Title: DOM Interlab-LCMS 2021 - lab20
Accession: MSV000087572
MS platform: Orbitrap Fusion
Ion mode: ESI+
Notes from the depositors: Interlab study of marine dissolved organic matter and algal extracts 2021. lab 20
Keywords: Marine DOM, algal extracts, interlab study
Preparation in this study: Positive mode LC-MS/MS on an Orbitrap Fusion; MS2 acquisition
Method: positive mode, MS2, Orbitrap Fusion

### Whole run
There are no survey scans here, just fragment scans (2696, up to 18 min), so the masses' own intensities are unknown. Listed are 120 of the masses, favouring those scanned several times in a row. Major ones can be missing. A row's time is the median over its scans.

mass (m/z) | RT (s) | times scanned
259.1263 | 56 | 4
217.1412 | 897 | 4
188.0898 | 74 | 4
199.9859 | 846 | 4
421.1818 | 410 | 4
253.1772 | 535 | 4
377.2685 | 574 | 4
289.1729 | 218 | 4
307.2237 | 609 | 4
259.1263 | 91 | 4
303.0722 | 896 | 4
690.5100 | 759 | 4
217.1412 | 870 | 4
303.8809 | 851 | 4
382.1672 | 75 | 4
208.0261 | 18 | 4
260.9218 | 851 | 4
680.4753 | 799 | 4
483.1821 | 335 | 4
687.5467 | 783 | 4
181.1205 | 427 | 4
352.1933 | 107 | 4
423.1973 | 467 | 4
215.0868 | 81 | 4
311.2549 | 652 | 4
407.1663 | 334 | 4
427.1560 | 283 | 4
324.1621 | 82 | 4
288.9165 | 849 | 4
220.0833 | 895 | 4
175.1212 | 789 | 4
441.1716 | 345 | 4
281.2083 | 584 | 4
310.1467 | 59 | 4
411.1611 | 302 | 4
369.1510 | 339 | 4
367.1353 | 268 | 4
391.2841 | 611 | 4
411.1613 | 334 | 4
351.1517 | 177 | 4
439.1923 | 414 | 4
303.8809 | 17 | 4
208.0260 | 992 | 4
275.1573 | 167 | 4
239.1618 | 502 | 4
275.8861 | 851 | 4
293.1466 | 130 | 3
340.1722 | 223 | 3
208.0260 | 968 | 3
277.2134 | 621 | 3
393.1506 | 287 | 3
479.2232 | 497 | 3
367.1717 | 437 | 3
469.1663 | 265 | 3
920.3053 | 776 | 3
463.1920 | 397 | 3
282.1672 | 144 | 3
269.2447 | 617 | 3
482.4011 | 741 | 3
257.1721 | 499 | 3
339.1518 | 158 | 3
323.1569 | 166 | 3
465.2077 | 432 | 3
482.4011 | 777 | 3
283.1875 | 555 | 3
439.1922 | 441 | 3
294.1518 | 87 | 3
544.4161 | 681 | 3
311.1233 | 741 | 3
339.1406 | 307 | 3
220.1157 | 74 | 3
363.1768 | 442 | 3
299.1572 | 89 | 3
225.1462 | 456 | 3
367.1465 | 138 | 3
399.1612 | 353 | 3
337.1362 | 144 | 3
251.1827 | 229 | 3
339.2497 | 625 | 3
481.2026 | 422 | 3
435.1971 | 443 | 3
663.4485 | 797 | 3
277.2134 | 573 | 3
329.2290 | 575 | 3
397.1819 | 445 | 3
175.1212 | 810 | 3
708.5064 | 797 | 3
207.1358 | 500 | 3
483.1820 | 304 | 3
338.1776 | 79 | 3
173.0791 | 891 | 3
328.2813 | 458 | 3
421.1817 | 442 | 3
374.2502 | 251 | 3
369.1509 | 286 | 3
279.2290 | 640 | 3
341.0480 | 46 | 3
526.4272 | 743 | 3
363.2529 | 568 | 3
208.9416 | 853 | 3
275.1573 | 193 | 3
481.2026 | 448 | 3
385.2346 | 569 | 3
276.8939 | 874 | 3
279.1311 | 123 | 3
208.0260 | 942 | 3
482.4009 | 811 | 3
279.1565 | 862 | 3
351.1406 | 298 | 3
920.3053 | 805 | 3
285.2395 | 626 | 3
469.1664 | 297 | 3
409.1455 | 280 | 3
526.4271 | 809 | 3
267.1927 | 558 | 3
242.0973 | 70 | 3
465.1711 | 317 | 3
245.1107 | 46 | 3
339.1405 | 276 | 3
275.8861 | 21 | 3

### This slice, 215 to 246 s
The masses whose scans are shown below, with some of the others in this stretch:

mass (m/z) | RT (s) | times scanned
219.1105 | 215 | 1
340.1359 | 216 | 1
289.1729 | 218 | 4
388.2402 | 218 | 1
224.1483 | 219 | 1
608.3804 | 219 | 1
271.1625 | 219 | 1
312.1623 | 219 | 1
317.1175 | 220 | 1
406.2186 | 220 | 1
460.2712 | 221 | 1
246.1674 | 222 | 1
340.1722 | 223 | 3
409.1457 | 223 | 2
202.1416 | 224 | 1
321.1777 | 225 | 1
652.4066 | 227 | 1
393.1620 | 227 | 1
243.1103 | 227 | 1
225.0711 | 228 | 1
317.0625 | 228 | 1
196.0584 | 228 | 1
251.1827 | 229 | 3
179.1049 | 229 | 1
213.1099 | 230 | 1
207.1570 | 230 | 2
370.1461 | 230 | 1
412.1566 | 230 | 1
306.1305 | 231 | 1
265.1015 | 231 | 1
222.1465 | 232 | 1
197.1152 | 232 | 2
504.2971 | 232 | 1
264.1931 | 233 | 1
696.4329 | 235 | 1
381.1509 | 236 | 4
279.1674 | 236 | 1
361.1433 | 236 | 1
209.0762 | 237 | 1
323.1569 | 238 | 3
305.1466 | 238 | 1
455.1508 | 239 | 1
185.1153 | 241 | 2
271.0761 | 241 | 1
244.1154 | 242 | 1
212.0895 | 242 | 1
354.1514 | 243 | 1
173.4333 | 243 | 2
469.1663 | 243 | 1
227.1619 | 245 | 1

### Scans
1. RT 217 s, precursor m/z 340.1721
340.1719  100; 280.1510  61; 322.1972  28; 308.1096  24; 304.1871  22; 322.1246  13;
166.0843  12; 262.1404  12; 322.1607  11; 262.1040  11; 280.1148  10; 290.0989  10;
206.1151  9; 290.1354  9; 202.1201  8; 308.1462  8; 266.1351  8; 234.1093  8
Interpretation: Neutral losses: H2O to 322.1607, CH4O to 308.1462, C2H4O2 to 280.1510. Ion C17H26NO6+, likely [M+H]+ of C17H25NO6; structure open. Confidence 0.82.

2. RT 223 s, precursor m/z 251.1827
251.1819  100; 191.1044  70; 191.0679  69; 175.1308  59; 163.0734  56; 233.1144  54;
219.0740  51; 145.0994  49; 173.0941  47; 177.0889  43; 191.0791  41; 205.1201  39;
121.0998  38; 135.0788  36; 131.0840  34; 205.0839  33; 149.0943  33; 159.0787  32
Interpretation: By mass alone: 121.0998 C9H13+. Formula: undetermined. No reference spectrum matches.

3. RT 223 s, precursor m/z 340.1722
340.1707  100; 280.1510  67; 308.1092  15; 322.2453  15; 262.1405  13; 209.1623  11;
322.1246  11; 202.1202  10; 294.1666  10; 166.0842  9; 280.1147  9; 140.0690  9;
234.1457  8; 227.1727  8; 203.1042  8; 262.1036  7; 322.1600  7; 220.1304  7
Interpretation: The ion is C17H26NO6+. Confidence 0.98.

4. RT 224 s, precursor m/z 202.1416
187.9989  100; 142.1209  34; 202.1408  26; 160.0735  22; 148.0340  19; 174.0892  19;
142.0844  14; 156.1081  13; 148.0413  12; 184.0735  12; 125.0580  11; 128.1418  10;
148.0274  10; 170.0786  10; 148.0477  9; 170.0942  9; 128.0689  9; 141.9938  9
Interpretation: Neutral losses: C2H4O2 to 142.1209, C2H2O3 to 128.1418. Best ion formula, uncertain: C10H20NO3+.

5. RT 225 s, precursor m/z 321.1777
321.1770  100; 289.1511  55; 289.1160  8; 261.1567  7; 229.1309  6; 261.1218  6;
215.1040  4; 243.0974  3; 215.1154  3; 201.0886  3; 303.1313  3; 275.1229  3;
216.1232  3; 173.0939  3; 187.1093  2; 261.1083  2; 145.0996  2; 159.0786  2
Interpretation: Neutral losses: CH4O to 289.1511, C2H4O2 to 261.1567. Tentative formulas, best first: C17H25N2O4+, score 0.85. If right, neutral C17H24N2O4, [M+H]+. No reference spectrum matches.

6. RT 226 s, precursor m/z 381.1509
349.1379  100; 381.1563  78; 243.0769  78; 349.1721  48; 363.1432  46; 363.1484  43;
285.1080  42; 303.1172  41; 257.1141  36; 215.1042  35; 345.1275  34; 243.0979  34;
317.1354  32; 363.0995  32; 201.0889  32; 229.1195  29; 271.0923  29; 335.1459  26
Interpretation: Neutral losses: CH2O2 to 335.1459, CH2O2 + H2O to 317.1354, C6H12O6 to 201.0889. Ion C19H25O8+, likely [M+H]+ of C19H24O8; structure open.

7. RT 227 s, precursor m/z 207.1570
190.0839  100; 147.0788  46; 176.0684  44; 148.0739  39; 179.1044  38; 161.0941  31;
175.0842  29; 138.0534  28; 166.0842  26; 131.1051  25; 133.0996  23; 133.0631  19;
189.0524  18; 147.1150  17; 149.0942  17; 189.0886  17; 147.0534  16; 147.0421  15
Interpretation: Best ion formula, uncertain: C10H23O4+. This spectrum alone may not be enough to confirm it. Much of the strong signal is not assigned to this ion.

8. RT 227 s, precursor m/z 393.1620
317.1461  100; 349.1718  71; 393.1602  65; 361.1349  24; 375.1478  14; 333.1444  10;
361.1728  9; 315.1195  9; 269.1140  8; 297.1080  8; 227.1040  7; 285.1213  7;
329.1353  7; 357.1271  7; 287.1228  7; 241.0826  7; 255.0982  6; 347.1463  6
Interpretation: Neutral losses: CH4O to 361.1349, CO2 to 349.1718. Ion C19H25N2O7+, likely [M+H]+ of C19H24N2O7; structure open. Confidence 0.77.

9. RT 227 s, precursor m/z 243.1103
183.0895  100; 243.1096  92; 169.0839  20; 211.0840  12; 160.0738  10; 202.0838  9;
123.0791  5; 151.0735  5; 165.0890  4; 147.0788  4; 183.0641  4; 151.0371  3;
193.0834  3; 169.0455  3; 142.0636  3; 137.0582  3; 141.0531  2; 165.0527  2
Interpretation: Neutral losses: CH4O to 211.0840, C2H4O2 to 183.0895. Ion C14H15N2O2+, likely [M+H]+ of C14H14N2O2; structure open. Confidence 0.80.
Chance of each structure for C14H14N2O2 [M+H]+:
- 38% COC(=O)C1Cc2c([nH]c3ccccc23)C(C)=N1
- 5% COC(=O)C1CN=C(C)c2[nH]c3ccccc3c21
- 3% COC(=O)C1Cc2[nH]c3ccccc3c2C(C)=N1
- 54% other

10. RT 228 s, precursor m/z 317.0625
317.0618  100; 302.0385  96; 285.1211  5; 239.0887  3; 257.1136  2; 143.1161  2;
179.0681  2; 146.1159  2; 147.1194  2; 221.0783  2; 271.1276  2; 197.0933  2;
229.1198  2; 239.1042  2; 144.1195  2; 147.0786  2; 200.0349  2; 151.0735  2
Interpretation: The ion is C16H13O7+. Confidence 0.97. Likely class: Flavonoids.

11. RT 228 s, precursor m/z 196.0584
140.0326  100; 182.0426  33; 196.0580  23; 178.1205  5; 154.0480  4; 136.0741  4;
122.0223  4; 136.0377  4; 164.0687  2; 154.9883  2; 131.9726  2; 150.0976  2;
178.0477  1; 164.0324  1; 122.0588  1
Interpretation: Ion C9H10NO4+, likely [M+H]+ of C9H9NO4; structure open. Confidence 0.98. Likely class: Pyridines and derivatives.
Chance of each structure for C9H9NO4 [M+H]+:
- 37% COC(=O)c1cccc(C(=O)OC)n1
- 63% other

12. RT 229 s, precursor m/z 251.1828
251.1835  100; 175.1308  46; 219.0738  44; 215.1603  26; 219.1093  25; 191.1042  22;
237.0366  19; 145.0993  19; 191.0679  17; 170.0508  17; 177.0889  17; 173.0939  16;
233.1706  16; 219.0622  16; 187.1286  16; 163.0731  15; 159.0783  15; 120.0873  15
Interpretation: Best ion formula, uncertain: C12H27O5+. This spectrum alone may not be enough to confirm it.

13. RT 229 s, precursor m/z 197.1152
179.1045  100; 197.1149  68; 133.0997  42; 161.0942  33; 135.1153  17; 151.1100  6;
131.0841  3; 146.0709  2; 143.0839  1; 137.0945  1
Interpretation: Neutral losses: H2O to 179.1045, 2 H2O to 161.0942, CH2O2 + H2O to 133.0997. [M+H]+ of C11H16O3; best candidate, uncertain: Loliolide, CC1(C)CC(O)CC2(C)OC(=O)C=C12. Confidence 0.60.
Chance of each structure for C11H16O3 [M+H]+:
- 60% Loliolide, CC1(C)CC(O)CC2(C)OC(=O)C=C12
- 5% 1-hydroxy-8-methyl-4-oxatricyclo[4.3.1.13,8]undecan-5-one, CC12CC3CC(O)(CC(C1)C(=O)O3)C2
- 3% 4-hydroxy-4,8,8-trimethyl-9-oxabicyclo[4.2.1]non-1-en-3-one, CC1(C)CC2CC(C)(O)C(=O)C=C1O2
- 32% other

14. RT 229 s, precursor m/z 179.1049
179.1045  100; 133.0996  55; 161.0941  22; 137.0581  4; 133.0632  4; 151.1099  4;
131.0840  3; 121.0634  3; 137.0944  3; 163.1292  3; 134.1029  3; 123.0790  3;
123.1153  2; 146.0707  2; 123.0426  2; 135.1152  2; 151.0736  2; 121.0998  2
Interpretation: The ion is C11H15O2+. Confidence 1.00.

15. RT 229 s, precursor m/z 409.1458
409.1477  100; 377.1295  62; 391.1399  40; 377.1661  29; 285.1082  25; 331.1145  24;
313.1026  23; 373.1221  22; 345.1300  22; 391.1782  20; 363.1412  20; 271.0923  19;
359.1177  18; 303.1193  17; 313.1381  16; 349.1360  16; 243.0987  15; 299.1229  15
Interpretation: Neutral losses: CH2O2 to 363.1412, CH2O2 + H2O to 345.1300. Formula: undetermined. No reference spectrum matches.

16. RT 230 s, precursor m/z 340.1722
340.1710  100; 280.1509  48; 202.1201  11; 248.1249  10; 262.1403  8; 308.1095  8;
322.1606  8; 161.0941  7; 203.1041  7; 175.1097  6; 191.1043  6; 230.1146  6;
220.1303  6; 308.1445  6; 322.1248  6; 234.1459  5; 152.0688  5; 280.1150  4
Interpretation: Ion C17H26NO6+, likely [M+H]+ of C17H25NO6; structure open. Confidence 0.90.

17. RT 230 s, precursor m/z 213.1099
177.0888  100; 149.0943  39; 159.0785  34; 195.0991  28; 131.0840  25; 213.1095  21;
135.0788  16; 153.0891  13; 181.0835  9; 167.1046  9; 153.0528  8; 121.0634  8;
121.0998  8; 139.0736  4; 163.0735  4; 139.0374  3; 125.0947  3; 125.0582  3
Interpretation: The ion is C11H17O4+. Confidence 1.00.

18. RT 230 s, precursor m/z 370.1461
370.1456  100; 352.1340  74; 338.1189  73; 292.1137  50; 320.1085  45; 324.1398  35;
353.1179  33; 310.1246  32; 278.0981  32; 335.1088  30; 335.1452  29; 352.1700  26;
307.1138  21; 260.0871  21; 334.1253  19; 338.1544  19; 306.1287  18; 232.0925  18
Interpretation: The ion is C17H24NO8+. Confidence 0.99.

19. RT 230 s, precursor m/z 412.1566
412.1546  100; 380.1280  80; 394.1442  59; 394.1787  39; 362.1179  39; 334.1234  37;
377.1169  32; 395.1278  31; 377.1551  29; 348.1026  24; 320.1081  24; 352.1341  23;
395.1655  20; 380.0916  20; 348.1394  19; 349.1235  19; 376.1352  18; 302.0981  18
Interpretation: Neutral losses: 2 H2O to 376.1352, CH2O2 + H2O to 348.1394. The ion is C19H26NO9+.

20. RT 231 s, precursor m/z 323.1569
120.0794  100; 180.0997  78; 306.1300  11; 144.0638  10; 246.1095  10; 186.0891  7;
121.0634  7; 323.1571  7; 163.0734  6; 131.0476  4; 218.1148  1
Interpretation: Ion C16H23N2O5+, likely [M+H]+ of C16H22N2O5; structure open. Confidence 0.99. Likely class: Carboxylic acids and derivatives.
Chance of each structure for C16H22N2O5 [M+H]+:
- 19% COC(=O)C(N)CCC(=O)NC(Cc1ccccc1)C(=O)OC (in silico)
- 81% other

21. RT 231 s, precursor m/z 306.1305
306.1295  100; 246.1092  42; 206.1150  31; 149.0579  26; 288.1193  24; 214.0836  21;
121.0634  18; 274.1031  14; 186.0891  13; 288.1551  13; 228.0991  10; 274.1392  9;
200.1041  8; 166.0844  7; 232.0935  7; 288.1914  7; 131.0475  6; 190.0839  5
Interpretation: The ion is C16H20NO5+. Confidence 1.00.

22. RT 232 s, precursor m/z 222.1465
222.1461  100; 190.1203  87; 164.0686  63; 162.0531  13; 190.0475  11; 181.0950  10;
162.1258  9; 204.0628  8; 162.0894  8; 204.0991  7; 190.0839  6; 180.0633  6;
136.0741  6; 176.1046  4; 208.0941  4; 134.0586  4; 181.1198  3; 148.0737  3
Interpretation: The ion is C13H20NO2+. Confidence 0.93.

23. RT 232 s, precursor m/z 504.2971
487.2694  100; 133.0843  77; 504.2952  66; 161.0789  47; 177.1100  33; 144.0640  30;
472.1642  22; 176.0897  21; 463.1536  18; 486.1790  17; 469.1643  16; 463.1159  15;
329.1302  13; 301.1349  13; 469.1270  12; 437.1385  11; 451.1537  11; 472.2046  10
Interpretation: Neutral losses: NH3 to 487.2694. By mass alone: 161.0789 C7H13O4+, 144.0640 C6H10NO3+, 133.0843 C6H13O3+. Commonly read as 133.0843 (polyethylene glycol unit), though other structures fit. Formula: undetermined. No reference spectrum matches.

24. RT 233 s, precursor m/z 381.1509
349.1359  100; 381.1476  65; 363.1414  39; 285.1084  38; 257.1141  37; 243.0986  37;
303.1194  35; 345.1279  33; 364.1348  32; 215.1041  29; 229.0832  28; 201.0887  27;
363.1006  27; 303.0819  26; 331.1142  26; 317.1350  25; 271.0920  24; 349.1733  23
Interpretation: Neutral losses: CH2O2 + H2O to 317.1350, C6H12O6 to 201.0887. Ion C19H25O8+, likely [M+H]+ of C19H24O8; structure open. Confidence 0.95.

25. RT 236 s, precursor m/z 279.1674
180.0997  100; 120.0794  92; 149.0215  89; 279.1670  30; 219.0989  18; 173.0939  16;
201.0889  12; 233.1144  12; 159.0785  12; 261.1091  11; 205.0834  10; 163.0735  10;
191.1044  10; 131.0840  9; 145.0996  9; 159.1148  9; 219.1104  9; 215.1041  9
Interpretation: Ion C15H23N2O3+, likely [M+H]+ of C15H22N2O3; structure open. Confidence 0.98. Likely class: Carboxylic acids and derivatives.

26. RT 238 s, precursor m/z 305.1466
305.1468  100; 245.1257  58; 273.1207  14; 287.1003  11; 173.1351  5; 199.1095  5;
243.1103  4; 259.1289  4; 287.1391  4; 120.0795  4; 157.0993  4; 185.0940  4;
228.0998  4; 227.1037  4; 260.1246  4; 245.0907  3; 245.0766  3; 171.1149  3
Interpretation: Best ion formula, uncertain: C16H21N2O4+. Confidence 0.72.

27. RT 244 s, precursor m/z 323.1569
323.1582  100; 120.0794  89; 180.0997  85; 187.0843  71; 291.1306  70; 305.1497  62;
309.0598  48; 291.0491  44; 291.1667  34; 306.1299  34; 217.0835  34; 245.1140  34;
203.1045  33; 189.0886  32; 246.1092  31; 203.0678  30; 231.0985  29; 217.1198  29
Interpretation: Ion C16H23N2O5+, likely [M+H]+ of C16H22N2O5; structure open. Confidence 0.86. Likely class: Carboxylic acids and derivatives.

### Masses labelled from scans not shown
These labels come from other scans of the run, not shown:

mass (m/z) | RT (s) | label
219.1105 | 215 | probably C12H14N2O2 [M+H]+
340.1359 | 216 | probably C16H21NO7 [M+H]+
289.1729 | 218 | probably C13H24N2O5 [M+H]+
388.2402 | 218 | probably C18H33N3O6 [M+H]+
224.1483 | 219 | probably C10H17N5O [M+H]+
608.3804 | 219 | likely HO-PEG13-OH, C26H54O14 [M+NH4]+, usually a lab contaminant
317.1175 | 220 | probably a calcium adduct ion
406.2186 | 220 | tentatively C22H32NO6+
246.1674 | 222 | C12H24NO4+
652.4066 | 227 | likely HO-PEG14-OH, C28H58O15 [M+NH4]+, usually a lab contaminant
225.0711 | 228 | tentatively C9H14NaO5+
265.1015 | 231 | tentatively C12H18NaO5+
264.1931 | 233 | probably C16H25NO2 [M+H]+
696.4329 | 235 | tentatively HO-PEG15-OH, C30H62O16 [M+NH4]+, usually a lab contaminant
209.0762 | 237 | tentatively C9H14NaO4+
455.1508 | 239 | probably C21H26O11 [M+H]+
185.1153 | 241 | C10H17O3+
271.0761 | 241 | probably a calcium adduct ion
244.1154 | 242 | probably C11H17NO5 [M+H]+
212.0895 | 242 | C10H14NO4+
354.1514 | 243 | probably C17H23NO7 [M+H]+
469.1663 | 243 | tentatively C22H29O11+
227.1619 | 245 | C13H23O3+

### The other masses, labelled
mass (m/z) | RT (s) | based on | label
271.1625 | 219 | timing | probably [M+H-H2O]+ of the molecule that gives 289.1729 (C13H24N2O5)
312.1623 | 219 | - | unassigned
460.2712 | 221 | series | probably an ethoxylated polymer, one of a series with steps of C2H4O
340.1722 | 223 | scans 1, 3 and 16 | probably C17H25NO6 [M+H]+
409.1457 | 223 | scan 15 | unassigned
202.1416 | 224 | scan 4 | tentatively C10H20NO3+
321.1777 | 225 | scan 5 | unassigned
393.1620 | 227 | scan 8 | probably C19H24N2O7 [M+H]+
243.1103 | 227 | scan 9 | probably C14H14N2O2 [M+H]+
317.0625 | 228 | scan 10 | C16H13O7+
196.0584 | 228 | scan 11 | probably C9H9NO4 [M+H]+
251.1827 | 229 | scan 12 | tentatively C12H27O5+
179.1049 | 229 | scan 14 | C11H15O2+
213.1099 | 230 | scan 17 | C11H17O4+
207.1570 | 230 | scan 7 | tentatively C10H23O4+ (the spectrum may be mixed)
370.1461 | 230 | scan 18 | C17H24NO8+
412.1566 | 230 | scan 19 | probably C19H26NO9+
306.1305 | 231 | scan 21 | C16H20NO5+
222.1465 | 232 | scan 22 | C13H20NO2+
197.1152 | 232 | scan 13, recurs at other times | tentatively Loliolide, C11H16O3 [M+H]+ (perhaps background, or a peak's tail)
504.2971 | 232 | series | probably an ethoxylated polymer, one of a series with steps of C2H4O
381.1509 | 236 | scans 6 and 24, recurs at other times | probably C19H24O8 [M+H]+ (perhaps background, or a peak's tail)
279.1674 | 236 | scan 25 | probably C15H22N2O3 [M+H]+
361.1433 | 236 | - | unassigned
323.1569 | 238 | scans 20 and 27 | probably C16H22N2O5 [M+H]+
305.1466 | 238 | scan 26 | tentatively C16H21N2O4+
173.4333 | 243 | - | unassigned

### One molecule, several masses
- At 218 s, 2 masses probably come from one molecule, C13H24N2O5: 289.1729 [M+H]+ and 271.1625 [M+H-H2O]+.